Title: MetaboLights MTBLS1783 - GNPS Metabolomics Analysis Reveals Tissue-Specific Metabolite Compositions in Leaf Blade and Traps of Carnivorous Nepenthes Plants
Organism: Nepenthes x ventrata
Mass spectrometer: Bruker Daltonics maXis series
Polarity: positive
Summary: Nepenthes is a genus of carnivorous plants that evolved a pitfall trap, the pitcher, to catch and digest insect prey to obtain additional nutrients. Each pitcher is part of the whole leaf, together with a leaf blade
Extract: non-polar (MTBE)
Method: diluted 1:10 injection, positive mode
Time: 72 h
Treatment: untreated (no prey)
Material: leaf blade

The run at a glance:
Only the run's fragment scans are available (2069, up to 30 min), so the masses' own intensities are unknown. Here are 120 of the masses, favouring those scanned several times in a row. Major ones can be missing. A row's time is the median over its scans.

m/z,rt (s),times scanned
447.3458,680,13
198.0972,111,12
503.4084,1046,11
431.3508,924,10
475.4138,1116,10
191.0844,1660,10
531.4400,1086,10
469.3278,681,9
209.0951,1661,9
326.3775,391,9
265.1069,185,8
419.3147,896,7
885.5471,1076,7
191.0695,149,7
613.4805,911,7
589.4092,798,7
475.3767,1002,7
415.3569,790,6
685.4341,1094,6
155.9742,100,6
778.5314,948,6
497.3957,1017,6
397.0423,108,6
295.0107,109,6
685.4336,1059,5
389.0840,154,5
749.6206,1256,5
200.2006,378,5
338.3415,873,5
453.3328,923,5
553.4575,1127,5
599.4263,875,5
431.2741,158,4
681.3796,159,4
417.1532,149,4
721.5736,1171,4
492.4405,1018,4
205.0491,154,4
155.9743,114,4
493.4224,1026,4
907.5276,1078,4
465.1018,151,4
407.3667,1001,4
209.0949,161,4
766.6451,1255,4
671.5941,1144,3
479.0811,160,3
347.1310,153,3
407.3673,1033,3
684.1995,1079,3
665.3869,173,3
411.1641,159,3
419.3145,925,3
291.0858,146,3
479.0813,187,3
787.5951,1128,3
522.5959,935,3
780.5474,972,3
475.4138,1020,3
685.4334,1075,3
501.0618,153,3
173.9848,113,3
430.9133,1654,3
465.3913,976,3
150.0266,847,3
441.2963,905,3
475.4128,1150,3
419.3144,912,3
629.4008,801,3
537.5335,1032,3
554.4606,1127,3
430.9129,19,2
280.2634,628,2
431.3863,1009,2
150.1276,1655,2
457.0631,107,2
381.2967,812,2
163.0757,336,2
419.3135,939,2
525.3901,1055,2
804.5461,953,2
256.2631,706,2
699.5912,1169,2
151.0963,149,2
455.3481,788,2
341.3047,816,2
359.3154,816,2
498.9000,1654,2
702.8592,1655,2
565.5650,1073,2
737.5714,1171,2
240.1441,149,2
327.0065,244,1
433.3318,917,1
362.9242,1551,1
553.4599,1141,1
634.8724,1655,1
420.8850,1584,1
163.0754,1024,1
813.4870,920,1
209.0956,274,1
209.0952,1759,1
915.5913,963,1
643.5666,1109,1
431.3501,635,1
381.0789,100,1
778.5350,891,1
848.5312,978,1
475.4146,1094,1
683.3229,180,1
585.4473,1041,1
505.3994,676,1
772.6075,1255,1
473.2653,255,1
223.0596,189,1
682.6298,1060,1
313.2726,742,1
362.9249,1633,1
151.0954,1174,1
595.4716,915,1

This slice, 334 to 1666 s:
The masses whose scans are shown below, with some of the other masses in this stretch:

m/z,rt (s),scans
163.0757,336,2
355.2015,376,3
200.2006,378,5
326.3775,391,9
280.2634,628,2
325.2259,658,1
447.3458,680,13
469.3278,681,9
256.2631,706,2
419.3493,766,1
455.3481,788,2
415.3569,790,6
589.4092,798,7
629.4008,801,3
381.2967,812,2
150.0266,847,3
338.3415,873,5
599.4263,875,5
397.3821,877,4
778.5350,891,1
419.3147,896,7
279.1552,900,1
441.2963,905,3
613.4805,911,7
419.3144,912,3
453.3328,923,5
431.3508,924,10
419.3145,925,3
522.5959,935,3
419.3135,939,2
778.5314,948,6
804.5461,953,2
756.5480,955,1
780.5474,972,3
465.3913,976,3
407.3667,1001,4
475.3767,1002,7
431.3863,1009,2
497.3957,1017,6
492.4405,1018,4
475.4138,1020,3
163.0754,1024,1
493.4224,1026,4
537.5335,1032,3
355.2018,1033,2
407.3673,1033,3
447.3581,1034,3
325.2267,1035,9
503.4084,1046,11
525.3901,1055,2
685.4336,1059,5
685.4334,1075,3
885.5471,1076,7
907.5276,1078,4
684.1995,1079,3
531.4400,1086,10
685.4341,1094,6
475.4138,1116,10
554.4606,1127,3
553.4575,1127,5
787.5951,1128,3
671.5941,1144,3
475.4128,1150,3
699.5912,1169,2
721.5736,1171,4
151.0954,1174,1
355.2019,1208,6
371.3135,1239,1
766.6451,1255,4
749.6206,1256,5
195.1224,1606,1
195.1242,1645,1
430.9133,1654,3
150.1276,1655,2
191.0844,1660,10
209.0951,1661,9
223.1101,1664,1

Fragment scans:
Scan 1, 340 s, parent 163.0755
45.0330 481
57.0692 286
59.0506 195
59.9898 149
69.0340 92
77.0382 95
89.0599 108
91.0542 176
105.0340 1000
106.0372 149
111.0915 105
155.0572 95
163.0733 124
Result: C10H11O2+; most likely C10H10O2 as [M+H]+. No structure assigned.
Candidates for C10H10O2 [M+H]+, with the chance of each: Benzoylacetone, CC(=O)CC(=O)c1ccccc1 (0.25); Allyl benzoate, C=CCOC(=O)c1ccccc1 (0.14); cyclopropyl benzoate, O=C(OC1CC1)c1ccccc1 (0.04); not listed (0.57)
Peak assignments: 45.0330 C2H5O+ (loss of C8H6O); 69.0340 C4H5O+ (loss of C6H6O); 77.0382 C6H5+ (loss of C4H6O2); 91.0542 C7H7+ (loss of C3H4O2); 105.0340 C7H5O+ (loss of C3H6O); 163.0733 C10H11O2+ (precursor)

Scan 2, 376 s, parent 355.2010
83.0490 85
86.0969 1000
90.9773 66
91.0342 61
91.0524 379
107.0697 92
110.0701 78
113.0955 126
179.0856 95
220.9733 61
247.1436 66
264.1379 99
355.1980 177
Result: Tentative composition C21H27N2O3+. A better scan would help confirm this.
Peak assignments: 83.0490 C5H7O+; 86.0969 C5H12N+; 107.0697 C4H11O3+; 113.0955 C7H13O+; 179.0856 C14H11+ (loss of C7H16N2O3); 247.1436 C14H19N2O2+ (loss of C7H8O); 264.1379 C18H18NO+ (loss of C3H9NO2); 355.1980 C21H27N2O3+ (precursor)

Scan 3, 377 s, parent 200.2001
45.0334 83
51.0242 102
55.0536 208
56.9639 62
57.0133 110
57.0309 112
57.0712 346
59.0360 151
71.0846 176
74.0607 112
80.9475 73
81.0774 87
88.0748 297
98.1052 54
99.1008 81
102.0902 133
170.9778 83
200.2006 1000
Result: C12H26NO+; most likely C12H25NO as [M+H]+. No structure assigned.
Candidates for C12H25NO [M+H]+, with the chance of each: Dodecanamide, CCCCCCCCCCCC(N)=O (0.36); not listed (0.64)
Peak assignments: 45.0334 C2H5O+ (loss of C10H21N); 55.0536 C4H7+ (loss of C8H19NO); 71.0846 C5H11+ (loss of C7H15NO); 74.0607 C3H8NO+ (loss of C9H18); 88.0748 C4H10NO+ (loss of C8H16); 102.0902 C5H12NO+ (loss of C7H14); 200.2006 C12H26NO+ (precursor)

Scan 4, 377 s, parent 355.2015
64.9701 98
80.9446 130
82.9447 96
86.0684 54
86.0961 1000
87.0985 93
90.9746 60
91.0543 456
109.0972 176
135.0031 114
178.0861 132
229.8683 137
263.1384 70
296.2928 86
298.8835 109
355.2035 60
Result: Tentative composition C21H27N2O3+.
Peak assignments: 86.0961 C5H12N+; 91.0543 C7H7+; 178.0861 C10H12NO2+ (loss of C11H15NO); 263.1384 C14H19N2O3+ (loss of C7H8); 355.2035 C21H27N2O3+ (precursor)

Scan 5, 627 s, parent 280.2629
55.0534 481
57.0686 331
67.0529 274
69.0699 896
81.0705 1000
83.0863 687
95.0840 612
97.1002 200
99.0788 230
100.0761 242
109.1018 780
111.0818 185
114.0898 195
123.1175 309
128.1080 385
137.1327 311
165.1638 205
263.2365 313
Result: Composition C18H34NO+; not identified further. A better scan would help confirm this.

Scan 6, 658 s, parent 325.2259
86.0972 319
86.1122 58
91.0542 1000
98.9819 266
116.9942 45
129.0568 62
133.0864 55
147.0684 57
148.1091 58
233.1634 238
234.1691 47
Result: Small ions: 133.0864 C6H13O3+, 91.0542 C7H7+. Commonly read as 91.0542 (benzyl or tropylium), though other structures fit. No formula scored well. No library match.

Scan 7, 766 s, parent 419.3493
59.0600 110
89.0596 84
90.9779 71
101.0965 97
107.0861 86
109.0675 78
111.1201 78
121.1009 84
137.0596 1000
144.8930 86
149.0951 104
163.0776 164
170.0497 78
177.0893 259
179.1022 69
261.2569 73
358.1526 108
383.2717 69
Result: Tentative composition C27H47O3+. A better scan would help confirm this.
Candidates for C27H46O3 [M+H]+, with the chance of each: Cc1cc(O)cc2c1OC(C)(CCCC(C)CCCC(C)CCCC(C)CO)CC2 (0.31); not listed (0.69)
Peak assignments: 101.0965 C6H13O+; 107.0861 C8H11+; 121.1009 C9H13+; 137.0596 C8H9O2+; 149.0951 C10H13O+; 261.2569 C19H33+ (loss of C8H14O3)

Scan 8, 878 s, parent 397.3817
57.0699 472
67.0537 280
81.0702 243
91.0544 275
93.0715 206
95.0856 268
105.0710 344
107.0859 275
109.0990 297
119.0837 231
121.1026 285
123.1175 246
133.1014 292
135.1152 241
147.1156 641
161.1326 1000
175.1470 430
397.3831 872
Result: Composition C29H49+; not identified further.
Candidates, with the chance of each: CC(C)CCCCC1CCC2C3CC=C4CC(C5CC5)CCC4(C)C3CCC12C as [M+H]+ (0.15); CC1CCC2(C)C(=CCC3C2CCC2(C)C(C(C)C=CC(C)C(C)C)CCC32)C1 as [M+H]+ (0.09); 4,4-Dimethylcholesterol, CC(C)CCCC(C)C1CCC2C3CC=C4C(C)(C)C(O)CCC4(C)C3CCC12C as [M+H-H2O]+ (0.09); not listed (0.67)
Peak assignments: 57.0699 C4H9+; 67.0537 C5H7+; 81.0702 C6H9+; 91.0544 C7H7+; 95.0856 C7H11+; 107.0859 C8H11+; 133.1014 C10H13+; 147.1156 C11H15+; 161.1326 C12H17+; 175.1470 C13H19+; 397.3831 C29H49+ (precursor)

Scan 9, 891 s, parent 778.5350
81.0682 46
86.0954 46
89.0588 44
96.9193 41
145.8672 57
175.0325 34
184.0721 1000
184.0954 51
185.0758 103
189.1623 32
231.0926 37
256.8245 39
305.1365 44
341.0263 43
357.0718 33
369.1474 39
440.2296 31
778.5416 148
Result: PC 36:6, C44H76NO8P, [M+H]+; phosphatidylcholine by its class-specific fragments. Only the total of carbons and double bonds is known.
Peak assignments: 86.0954 C5H12N+; 184.0721 C5H15NO4P+; 184.0954 C9H14NO3+; 778.5416 C44H77NO8P+ (precursor)

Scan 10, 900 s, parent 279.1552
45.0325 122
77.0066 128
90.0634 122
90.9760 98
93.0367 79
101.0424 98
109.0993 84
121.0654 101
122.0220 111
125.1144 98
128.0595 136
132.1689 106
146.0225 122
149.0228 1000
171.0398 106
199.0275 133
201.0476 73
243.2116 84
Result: Small ions: 45.0325 C2H5O+. No formula scored well. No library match.

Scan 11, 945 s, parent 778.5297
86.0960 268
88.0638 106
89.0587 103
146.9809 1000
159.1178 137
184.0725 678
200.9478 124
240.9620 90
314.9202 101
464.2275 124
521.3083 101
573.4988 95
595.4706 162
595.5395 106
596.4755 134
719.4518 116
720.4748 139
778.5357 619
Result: C42H78NNaO8P+; most likely C42H78NO8P as [M+Na]+. No structure assigned. Likely class: Glycerophospholipids. A better scan would help confirm this.
Peak assignments: 86.0960 C5H12N+; 146.9809 C2H5NaO4P+; 464.2275 C23H38NaO6P+•; 778.5357 C42H78NNaO8P+ (precursor)

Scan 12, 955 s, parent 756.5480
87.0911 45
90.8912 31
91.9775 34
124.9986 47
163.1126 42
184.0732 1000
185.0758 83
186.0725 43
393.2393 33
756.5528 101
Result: PC 34:3, C42H78NO8P, [M+H]+; phosphatidylcholine by its class-specific fragments. Only the total of carbons and double bonds is known.
Peak assignments: 124.9986 C2H6O4P+; 184.0732 C5H15NO4P+; 756.5528 C42H79NO8P+ (precursor)

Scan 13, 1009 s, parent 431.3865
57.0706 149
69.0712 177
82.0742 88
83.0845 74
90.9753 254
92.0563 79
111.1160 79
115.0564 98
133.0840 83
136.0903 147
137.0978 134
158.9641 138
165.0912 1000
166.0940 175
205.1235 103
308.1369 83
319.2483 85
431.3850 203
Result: Composition C29H51O2+; not identified further.
Peak assignments: 57.0706 C4H9+; 83.0845 C6H11+; 111.1160 C8H15+; 165.0912 C10H13O2+; 431.3850 C29H51O2+ (precursor)

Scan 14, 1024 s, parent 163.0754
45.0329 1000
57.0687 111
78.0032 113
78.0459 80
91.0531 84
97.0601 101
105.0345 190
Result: C10H11O2+; most likely C10H10O2 as [M+H]+. No structure assigned.
Candidates for C10H10O2 [M+H]+, with the chance of each: Benzoylacetone, CC(=O)CC(=O)c1ccccc1 (0.18); Allyl benzoate, C=CCOC(=O)c1ccccc1 (0.14); cyclopropyl benzoate, O=C(OC1CC1)c1ccccc1 (0.04); not listed (0.64)
Peak assignments: 45.0329 C2H5O+ (loss of C8H6O); 91.0531 C7H7+ (loss of C3H4O2)

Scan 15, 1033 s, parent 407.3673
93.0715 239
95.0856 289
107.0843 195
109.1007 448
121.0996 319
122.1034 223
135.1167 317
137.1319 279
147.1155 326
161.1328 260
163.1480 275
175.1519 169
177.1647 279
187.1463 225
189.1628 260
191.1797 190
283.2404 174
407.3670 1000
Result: Tentative composition C30H47+.
Peak assignments: 95.0856 C7H11+; 107.0843 C8H11+; 109.1007 C8H13+; 135.1167 C10H15+; 137.1319 C10H17+; 147.1155 C11H15+; 161.1328 C12H17+; 163.1480 C12H19+; 189.1628 C14H21+; 191.1797 C14H23+; 283.2404 C21H31+ (loss of C9H16); 407.3670 C30H47+ (precursor)

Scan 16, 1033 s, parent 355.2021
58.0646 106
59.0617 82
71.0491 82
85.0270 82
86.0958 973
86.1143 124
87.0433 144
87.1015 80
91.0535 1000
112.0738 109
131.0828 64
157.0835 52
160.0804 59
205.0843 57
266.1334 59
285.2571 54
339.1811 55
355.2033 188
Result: Composition C21H27N2O3+; not identified further. A better scan would help confirm this.
Peak assignments: 58.0646 C3H8N+; 71.0491 C4H7O+; 86.0958 C5H12N+; 87.0433 C4H7O2+; 91.0535 C7H7+; 205.0843 C12H13O3+ (loss of C9H14N2); 355.2033 C21H27N2O3+ (precursor)

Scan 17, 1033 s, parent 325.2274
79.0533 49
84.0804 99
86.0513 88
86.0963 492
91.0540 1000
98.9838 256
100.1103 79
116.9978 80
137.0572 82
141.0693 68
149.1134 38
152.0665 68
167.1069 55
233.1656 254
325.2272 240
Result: [M]+ of C21H29N2O, probably Denatonium, CC[N+](CC)(CC(=O)Nc1c(C)cccc1C)Cc1ccccc1. A better scan would help confirm this.
Candidates for C21H29N2O [M]+, with the chance of each: Denatonium, CC[N+](CC)(CC(=O)Nc1c(C)cccc1C)Cc1ccccc1 (0.84); not listed (0.16)
Peak assignments: 79.0533 C6H7+; 84.0804 C5H10N+; 86.0963 C5H12N+; 91.0540 C7H7+ benzyl/tropylium; 141.0693 C11H9+ (loss of C10H20N2O); 325.2272 C21H29N2O+ (precursor)

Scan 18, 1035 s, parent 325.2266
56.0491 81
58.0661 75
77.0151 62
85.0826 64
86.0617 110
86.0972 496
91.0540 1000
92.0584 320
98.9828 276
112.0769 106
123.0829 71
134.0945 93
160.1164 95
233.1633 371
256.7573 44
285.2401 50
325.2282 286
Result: [M]+ of C21H29N2O, probably Denatonium, CC[N+](CC)(CC(=O)Nc1c(C)cccc1C)Cc1ccccc1. Likely class: Carboxylic acids and derivatives. A better scan would help confirm this.
Candidates for C21H29N2O [M]+, with the chance of each: Denatonium, CC[N+](CC)(CC(=O)Nc1c(C)cccc1C)Cc1ccccc1 (0.78); not listed (0.22)
Peak assignments: 56.0491 C3H6N+; 91.0540 C7H7+ benzyl/tropylium; 233.1633 C14H21N2O+ (loss of C7H8); 325.2282 C21H29N2O+ (precursor)

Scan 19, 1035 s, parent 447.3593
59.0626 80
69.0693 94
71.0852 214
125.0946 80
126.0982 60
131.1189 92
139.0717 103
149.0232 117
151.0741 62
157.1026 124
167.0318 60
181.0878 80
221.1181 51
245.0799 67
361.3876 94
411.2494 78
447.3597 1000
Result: Tentative composition C30H48NaO+. This ion alone may not settle the call.

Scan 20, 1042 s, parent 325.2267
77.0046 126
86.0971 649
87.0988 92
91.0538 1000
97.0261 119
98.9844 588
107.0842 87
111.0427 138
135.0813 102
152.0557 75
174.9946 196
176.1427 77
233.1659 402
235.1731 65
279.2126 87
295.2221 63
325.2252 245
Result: Composition C21H29N2O+; not identified further. A better scan would help confirm this.

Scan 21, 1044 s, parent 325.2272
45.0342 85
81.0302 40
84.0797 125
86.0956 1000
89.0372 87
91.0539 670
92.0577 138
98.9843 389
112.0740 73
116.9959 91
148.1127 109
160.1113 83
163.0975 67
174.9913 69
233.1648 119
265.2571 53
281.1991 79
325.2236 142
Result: [M]+ of C21H29N2O, probably Denatonium, CC[N+](CC)(CC(=O)Nc1c(C)cccc1C)Cc1ccccc1.
Candidates for C21H29N2O [M]+, with the chance of each: Denatonium, CC[N+](CC)(CC(=O)Nc1c(C)cccc1C)Cc1ccccc1 (0.87); not listed (0.13)
Peak assignments: 45.0342 C2H5O+; 84.0797 C5H10N+; 86.0956 C5H12N+; 91.0539 C7H7+ benzyl/tropylium; 160.1113 C11H14N+ (loss of C10H15NO); 233.1648 C14H21N2O+ (loss of C7H8); 281.1991 C19H25N2+ (loss of C2H4O); 325.2236 C21H29N2O+ (precursor)

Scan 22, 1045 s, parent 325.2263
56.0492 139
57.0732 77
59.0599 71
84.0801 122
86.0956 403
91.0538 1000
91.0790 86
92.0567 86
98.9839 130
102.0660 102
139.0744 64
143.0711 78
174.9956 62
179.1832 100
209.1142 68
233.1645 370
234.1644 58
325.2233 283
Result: [M]+ of C21H29N2O, probably Denatonium, CC[N+](CC)(CC(=O)Nc1c(C)cccc1C)Cc1ccccc1.
Candidates for C21H29N2O [M]+, with the chance of each: Denatonium, CC[N+](CC)(CC(=O)Nc1c(C)cccc1C)Cc1ccccc1 (0.86); not listed (0.14)
Peak assignments: 56.0492 C3H6N+; 59.0599 C2H7N2+; 84.0801 C5H10N+; 86.0956 C5H12N+; 91.0538 C7H7+ benzyl/tropylium; 233.1645 C14H21N2O+ (loss of C7H8); 325.2233 C21H29N2O+ (precursor)

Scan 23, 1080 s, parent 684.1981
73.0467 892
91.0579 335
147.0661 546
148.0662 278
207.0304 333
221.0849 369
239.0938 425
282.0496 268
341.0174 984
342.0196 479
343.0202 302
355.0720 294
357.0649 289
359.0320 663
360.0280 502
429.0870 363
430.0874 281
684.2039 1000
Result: Reads as siloxane background ion.

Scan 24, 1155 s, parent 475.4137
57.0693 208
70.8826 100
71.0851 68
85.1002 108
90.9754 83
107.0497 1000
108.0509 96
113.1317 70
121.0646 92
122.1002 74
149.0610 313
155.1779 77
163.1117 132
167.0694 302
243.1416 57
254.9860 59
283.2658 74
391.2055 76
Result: C31H55O3+; most likely C31H54O3 as [M+H]+. No structure assigned. Likely class: Fatty Acyls.
Candidates for C31H54O3 [M+H]+, with the chance of each: octadecyl 3-(3-tert-butyl-4-hydroxyphenyl)propanoate, CCCCCCCCCCCCCCCCCCOC(=O)CCc1ccc(O)c(C(C)(C)C)c1 (0.62); tetradecyl 3-(3,5-ditert-butyl-4-hydroxyphenyl)propanoate, CCCCCCCCCCCCCCOC(=O)CCc1cc(C(C)(C)C)c(O)c(C(C)(C)C)c1 (0.04); not listed (0.34)
Peak assignments: 57.0693 C4H9+; 71.0851 C5H11+; 85.1002 C6H13+; 107.0497 C7H7O+; 113.1317 C8H17+; 121.0646 C8H9O+; 163.1117 C11H15O+; 167.0694 C9H11O3+

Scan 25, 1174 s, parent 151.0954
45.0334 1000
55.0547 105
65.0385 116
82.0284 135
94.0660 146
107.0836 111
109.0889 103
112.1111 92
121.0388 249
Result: Small ions: 112.1111 C7H14N+, 45.0334 C2H5O+. Candidate ion formulas, none certain: C6H15O4+ 0.26. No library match.

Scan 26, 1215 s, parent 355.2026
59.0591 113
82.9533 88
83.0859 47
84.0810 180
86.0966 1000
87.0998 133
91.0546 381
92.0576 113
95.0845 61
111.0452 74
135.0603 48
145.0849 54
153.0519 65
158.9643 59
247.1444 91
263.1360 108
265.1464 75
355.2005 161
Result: Small ions: 95.0845 C7H11+, 91.0546 C7H7+, 86.0966 C5H12N+, 84.0810 C5H10N+. Commonly read as 91.0546 (benzyl or tropylium), 86.0966 (leucine or isoleucine immonium), 84.0810 (lysine or pipecolate immonium), though other structures fit. No formula scored well. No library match.

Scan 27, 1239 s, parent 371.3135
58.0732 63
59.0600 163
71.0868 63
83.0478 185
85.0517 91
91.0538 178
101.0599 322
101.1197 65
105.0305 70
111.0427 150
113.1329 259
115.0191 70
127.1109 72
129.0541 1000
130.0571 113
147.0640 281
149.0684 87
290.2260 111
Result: Composition C22H43O4+; not identified further. A better scan would help confirm this.
Peak assignments: 91.0538 C7H7+; 101.0599 C5H9O2+; 113.1329 C8H17+; 127.1109 C8H15O+; 129.0541 C6H9O3+; 147.0640 C6H11O4+

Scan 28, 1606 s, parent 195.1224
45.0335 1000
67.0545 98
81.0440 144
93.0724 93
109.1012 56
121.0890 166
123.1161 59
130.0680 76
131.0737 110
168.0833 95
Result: Tentative composition C8H19O5+.
Peak assignments: 45.0335 C2H5O+ (loss of C6H14O4); 67.0545 C5H7+

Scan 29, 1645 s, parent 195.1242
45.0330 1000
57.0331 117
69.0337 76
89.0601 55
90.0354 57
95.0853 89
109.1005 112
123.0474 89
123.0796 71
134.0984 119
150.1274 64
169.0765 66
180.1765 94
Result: Small ions: 150.1274 C10H16N+, 89.0601 C4H9O2+, 45.0330 C2H5O+. Candidate ion formulas, none certain: C9H15N4O+ 0.13. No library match.

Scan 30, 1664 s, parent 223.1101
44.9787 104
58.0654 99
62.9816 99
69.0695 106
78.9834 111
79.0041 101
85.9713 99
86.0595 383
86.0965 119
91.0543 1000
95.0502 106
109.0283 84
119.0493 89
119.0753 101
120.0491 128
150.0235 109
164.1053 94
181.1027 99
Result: Small ions: 91.0543 C7H7+, 86.0965 C5H12N+, 86.0595 C4H8NO+, 69.0695 C5H9+, 58.0654 C3H8N+. Commonly read as 91.0543 (benzyl or tropylium), though other structures fit. Candidate ion formulas, none certain: C8H19N2O3S+ 0.19. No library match.

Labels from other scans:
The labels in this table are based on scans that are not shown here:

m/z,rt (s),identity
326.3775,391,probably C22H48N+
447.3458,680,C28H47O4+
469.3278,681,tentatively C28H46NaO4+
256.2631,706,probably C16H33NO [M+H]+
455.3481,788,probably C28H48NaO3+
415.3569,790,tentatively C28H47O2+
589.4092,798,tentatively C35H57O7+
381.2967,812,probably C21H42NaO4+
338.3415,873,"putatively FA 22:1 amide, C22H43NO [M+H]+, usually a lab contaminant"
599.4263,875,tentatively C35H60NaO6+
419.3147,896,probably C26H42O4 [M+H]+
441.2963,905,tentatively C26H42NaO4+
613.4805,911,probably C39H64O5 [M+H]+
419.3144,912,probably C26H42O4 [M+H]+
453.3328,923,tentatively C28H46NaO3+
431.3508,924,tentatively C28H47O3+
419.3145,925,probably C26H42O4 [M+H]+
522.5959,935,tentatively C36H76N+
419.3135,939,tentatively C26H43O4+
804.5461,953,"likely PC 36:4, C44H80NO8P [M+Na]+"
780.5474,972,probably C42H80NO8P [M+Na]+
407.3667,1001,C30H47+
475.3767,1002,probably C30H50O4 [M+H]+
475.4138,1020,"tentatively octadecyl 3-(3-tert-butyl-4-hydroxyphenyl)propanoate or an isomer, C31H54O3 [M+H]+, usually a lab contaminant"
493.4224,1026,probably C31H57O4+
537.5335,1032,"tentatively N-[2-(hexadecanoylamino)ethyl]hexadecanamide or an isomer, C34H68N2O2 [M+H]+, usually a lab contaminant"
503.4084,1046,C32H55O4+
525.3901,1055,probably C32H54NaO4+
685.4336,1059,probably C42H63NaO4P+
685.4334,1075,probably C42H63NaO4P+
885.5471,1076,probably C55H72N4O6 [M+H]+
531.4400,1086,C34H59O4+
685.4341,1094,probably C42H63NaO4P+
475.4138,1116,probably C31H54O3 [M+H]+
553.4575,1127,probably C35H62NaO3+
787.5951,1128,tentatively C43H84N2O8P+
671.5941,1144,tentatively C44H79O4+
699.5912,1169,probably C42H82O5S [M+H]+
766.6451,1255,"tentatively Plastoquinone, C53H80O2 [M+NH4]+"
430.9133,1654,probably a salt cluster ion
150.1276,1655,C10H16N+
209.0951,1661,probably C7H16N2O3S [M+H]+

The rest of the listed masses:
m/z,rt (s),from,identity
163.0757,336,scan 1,probably C10H10O2 [M+H]+
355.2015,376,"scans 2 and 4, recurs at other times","tentatively C21H27N2O3+ (perhaps background, or a peak's tail)"
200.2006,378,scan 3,probably C12H25NO [M+H]+
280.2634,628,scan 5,probably C18H34NO+
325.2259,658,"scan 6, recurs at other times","unknown (perhaps background, or a peak's tail)"
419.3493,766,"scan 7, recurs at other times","tentatively C27H47O3+ (perhaps background, or a peak's tail)"
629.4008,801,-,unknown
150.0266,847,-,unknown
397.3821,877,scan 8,C29H49+
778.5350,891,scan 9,"PC 36:6, C44H76NO8P [M+H]+"
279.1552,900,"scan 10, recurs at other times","unknown (perhaps background, or a peak's tail)"
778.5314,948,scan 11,probably C42H78NO8P [M+Na]+
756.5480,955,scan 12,"PC 34:3, C42H78NO8P [M+H]+"
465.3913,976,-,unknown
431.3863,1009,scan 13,C29H51O2+
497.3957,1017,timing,"probably [M+Na]+ of the molecule that gives 475.4138 (C31H54O3), usually a lab contaminant"
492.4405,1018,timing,"probably [M+NH4]+ of the molecule that gives 475.4138 (C31H54O3), usually a lab contaminant"
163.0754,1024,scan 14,probably C10H10O2 [M+H]+
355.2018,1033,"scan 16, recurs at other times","probably C21H27N2O3+ (perhaps background, or a peak's tail)"
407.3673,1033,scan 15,tentatively C30H47+
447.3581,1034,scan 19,tentatively C30H48NaO+
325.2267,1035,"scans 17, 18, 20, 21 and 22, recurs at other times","likely Denatonium, C21H29N2O [M]+, usually a lab contaminant (perhaps background, or a peak's tail)"
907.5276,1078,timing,probably [M+Na]+ of the molecule that gives 885.5471 (C55H72N4O6)
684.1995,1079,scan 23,probably a siloxane background ion
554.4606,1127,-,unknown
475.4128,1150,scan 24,probably C31H54O3 [M+H]+
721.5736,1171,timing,probably [M+Na]+ of the molecule that gives 699.5912 (C42H82O5S)
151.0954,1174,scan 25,unknown
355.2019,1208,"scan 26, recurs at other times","unknown (perhaps background, or a peak's tail)"
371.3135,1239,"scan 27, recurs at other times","probably C22H43O4+ (perhaps background, or a peak's tail)"
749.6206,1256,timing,probably [M+H]+ of the molecule that gives 766.6451 (tentatively Plastoquinone)
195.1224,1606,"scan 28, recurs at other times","tentatively C8H19O5+ (perhaps background, or a peak's tail)"
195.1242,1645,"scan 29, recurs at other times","unknown (perhaps background, or a peak's tail)"
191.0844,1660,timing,probably [M+H-H2O]+ of the molecule that gives 209.0951 (C7H16N2O3S)
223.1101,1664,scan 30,unknown

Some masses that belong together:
- At 1020 s, 3 masses probably come from one molecule, tentatively octadecyl 3-(3-tert-butyl-4-hydroxyphenyl)propanoate or an isomer (C31H54O3), usually a lab contaminant: 475.4138 [M+H]+, 497.3957 [M+Na]+ and 492.4405 [M+NH4]+.
- At 1076 s, 2 masses probably come from one molecule, C55H72N4O6: 885.5471 [M+H]+ and 907.5276 [M+Na]+.
- At 1169 s, 2 masses probably come from one molecule, C42H82O5S: 699.5912 [M+H]+ and 721.5736 [M+Na]+.
- At 1255 s, 2 masses probably come from one molecule, tentatively Plastoquinone (C53H80O2): 766.6451 [M+NH4]+ and 749.6206 [M+H]+.
- At 1661 s, 2 masses probably come from one molecule, C7H16N2O3S: 209.0951 [M+H]+ and 191.0844 [M+H-H2O]+.